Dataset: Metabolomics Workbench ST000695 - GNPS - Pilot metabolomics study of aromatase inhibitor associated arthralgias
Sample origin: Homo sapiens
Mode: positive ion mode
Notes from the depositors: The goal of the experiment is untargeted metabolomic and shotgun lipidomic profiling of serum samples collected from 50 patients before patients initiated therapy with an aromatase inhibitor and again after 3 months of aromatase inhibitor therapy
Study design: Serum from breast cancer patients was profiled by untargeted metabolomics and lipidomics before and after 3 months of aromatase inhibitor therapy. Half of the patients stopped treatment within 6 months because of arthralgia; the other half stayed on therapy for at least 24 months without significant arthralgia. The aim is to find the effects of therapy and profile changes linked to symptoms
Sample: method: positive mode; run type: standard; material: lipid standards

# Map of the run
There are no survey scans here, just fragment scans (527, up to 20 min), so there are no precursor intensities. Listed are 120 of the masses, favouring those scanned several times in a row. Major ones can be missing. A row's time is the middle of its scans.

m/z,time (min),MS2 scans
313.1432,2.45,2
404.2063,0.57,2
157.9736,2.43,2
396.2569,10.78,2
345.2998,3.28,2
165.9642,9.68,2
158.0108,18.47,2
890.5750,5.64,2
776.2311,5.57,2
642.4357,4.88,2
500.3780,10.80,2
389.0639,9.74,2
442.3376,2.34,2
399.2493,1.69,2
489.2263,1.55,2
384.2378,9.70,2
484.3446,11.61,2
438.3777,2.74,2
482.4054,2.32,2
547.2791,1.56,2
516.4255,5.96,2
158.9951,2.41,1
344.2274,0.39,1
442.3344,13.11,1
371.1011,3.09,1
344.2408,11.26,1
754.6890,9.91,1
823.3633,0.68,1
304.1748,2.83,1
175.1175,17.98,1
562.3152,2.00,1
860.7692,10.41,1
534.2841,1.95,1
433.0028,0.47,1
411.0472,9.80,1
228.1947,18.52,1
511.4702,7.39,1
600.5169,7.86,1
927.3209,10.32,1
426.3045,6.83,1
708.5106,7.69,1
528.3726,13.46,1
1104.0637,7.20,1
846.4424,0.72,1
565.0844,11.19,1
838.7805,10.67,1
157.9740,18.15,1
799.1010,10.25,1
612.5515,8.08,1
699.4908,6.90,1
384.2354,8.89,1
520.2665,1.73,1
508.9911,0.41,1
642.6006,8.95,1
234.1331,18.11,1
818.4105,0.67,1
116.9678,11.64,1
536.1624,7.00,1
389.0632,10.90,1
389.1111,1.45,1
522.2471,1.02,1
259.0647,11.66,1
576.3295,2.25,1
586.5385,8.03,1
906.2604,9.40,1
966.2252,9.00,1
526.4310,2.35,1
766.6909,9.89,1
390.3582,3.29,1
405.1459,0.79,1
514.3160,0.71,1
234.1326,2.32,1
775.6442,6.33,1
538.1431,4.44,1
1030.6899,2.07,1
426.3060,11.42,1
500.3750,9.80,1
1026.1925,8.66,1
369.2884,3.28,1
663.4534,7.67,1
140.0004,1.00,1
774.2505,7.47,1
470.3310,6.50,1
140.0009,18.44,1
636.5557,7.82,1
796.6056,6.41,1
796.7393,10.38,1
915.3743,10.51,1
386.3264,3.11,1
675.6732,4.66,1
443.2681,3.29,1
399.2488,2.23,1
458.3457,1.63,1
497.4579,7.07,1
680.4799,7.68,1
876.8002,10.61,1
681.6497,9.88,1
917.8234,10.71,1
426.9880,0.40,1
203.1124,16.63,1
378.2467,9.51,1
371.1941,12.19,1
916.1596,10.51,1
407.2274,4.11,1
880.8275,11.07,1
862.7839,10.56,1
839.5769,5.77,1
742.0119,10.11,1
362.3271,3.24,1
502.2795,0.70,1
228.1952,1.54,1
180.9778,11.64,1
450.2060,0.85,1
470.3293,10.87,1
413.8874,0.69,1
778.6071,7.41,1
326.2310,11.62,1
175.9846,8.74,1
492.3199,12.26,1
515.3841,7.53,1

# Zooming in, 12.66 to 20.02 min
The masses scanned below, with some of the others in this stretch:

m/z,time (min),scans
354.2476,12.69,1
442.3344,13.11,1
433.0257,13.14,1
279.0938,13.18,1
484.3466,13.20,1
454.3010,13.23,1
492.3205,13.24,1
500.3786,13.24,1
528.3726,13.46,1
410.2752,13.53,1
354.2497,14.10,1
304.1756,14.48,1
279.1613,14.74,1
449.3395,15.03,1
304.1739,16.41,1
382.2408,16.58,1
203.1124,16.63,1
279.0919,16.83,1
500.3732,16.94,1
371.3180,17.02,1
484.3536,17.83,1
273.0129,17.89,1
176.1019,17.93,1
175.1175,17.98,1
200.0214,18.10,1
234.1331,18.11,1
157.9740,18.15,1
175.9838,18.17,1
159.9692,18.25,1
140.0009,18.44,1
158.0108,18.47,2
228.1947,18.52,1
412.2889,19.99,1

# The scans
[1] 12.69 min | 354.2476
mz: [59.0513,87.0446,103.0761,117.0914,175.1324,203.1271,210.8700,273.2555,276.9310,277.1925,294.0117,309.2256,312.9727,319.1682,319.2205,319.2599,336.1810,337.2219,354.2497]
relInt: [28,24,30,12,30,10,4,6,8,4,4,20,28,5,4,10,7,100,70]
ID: Mass differences fit NH3 to 337.2219, CH3NO to 309.2256. Low-mass fragments fit 87.0446 C4H7O2+. Ranked ion formulas (unconfirmed): C16H36NO7+, score 0.75. Top candidate: [M+NH4]+ of C16H32O7. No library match.

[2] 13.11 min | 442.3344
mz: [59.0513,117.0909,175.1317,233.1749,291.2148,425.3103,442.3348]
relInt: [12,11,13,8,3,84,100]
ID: Mass differences fit NH3 to 425.3103. Likely PPG (7), CC(O)COC(C)COC(C)COC(C)COC(C)COC(C)COC(C)CO or a close isomer (C21H44O8, [M+NH4]+). Class: Organooxygen compounds.
Ranked candidates for C21H44O8 [M+NH4]+: PPG (7), CC(O)COC(C)COC(C)COC(C)COC(C)COC(C)COC(C)CO 0.21 | CC(O)COCC(C)OCC(C)OCC(C)OCC(C)OCC(C)OCC(C)O 0.07 | OCCCOCCCOCCCOCCCOCCCOCCCOCCCO 0.06 | none of these 0.66

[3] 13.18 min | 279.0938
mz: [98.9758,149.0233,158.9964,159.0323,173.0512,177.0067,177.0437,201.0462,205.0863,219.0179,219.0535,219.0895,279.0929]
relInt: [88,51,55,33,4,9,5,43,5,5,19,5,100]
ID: Mass differences fit C6H6 to 201.0462. Ion formula C18H16OP+; adduct and structure open. Some main peaks are unassigned, so the spectrum may be mixed.

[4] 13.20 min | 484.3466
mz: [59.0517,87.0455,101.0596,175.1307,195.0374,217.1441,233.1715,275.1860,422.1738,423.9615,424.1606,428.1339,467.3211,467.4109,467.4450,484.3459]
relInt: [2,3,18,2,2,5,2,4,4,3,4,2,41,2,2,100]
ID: Mass differences fit NH3 to 467.3211. No formula scored well. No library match.

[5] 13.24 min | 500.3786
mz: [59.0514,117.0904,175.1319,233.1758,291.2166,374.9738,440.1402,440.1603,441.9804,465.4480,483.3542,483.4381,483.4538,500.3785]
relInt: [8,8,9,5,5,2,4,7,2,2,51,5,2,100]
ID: Mass differences fit NH3 to 483.3542. No formula scored well. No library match.

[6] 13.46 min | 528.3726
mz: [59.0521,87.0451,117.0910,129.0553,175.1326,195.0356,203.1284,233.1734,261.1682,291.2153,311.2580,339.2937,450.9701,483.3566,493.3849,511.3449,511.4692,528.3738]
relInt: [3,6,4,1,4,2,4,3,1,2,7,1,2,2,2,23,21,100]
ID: Mass differences fit NH3 to 511.3449. Ion formula probably C25H54NO10+. The call may need more than this one scan.

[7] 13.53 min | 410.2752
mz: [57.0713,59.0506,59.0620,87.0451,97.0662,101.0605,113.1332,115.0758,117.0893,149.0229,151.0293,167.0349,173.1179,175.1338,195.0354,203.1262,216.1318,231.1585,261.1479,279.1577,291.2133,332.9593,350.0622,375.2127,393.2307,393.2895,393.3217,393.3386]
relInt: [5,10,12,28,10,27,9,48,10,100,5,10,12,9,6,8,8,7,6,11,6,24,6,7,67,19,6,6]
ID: Low-mass fragments fit 113.1332 C8H17+, 87.0451 C4H7O2+. No formula scored well. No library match.

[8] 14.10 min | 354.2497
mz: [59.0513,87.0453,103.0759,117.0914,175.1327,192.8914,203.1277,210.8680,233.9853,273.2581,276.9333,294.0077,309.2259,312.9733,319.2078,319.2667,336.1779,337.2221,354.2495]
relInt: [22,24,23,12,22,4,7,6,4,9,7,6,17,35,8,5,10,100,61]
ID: Mass differences fit NH3 to 337.2221. Low-mass fragments fit 87.0453 C4H7O2+. No formula scored well. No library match.

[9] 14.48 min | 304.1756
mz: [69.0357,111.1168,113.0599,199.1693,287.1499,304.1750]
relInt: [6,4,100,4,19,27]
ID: Mass differences fit NH3 to 287.1499. Ion formula probably C14H26NO6+. The call may need more than this one scan.

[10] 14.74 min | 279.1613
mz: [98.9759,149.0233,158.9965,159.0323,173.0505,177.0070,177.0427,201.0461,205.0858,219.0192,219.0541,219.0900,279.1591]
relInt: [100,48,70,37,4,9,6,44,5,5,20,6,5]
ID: Probably not a sample metabolite as such: calcium adduct ion, CaC13H28O2Na+.

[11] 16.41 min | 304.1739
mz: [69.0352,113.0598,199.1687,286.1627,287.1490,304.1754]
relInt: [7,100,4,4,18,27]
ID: Mass differences fit NH3 to 287.1490. Ranked ion formulas (unconfirmed): C14H26NO6+, score 0.83. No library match.

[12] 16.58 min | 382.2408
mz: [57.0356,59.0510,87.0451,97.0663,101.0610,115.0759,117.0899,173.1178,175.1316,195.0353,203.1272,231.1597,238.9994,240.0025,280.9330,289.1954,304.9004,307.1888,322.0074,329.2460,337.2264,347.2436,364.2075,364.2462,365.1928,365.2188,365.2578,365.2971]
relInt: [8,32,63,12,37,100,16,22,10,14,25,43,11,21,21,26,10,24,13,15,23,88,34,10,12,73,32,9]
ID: Low-mass fragments fit 101.0610 C5H9O2+, 87.0451 C4H7O2+. No formula scored well. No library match.

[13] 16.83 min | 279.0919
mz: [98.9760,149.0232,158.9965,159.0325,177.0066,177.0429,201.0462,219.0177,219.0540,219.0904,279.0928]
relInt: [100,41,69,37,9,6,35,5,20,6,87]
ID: Likely metal adduct ion.

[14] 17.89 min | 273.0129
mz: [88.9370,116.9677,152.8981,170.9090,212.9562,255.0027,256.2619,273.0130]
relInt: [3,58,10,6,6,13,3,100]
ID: Likely inorganic or metal-containing ion.

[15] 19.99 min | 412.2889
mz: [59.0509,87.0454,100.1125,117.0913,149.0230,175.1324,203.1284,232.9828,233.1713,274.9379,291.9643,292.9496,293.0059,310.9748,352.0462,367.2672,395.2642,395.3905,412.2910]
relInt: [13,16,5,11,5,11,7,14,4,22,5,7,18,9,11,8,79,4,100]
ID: Mass differences fit NH3 to 395.2642. Low-mass fragments fit 100.1125 C6H14N+, 87.0454 C4H7O2+. Ranked ion formulas (unconfirmed): C19H42NO8+, score 0.53; C23H42NO3S+, score 0.26. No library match.

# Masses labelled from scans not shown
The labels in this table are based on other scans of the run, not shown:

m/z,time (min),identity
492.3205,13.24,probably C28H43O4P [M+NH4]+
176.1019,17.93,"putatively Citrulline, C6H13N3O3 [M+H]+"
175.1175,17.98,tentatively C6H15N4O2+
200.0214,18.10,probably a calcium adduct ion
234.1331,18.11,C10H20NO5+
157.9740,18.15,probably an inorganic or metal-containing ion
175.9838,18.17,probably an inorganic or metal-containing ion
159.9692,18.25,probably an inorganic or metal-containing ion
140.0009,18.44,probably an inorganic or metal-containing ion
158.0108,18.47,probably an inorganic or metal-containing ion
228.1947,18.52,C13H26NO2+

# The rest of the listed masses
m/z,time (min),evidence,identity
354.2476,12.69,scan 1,unknown
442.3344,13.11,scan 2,"likely PPG (7) or an isomer, C21H44O8 [M+NH4]+, usually a lab contaminant"
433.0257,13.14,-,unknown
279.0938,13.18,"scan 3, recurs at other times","probably C18H16OP+ (the spectrum may be mixed) (perhaps background, or a peak's tail)"
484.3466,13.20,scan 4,unknown
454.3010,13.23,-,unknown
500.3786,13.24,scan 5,unknown
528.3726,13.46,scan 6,tentatively C25H54NO10+
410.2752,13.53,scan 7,unknown
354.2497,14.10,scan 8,unknown
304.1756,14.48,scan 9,tentatively C14H26NO6+
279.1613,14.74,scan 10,probably a calcium adduct ion
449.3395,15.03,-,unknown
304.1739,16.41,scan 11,unknown
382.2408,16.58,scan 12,unknown
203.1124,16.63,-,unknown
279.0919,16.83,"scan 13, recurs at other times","probably a metal adduct ion (perhaps background, or a peak's tail)"
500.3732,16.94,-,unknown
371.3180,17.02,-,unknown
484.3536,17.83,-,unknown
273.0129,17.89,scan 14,probably an inorganic or metal-containing ion
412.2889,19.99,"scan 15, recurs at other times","unknown (perhaps background, or a peak's tail)"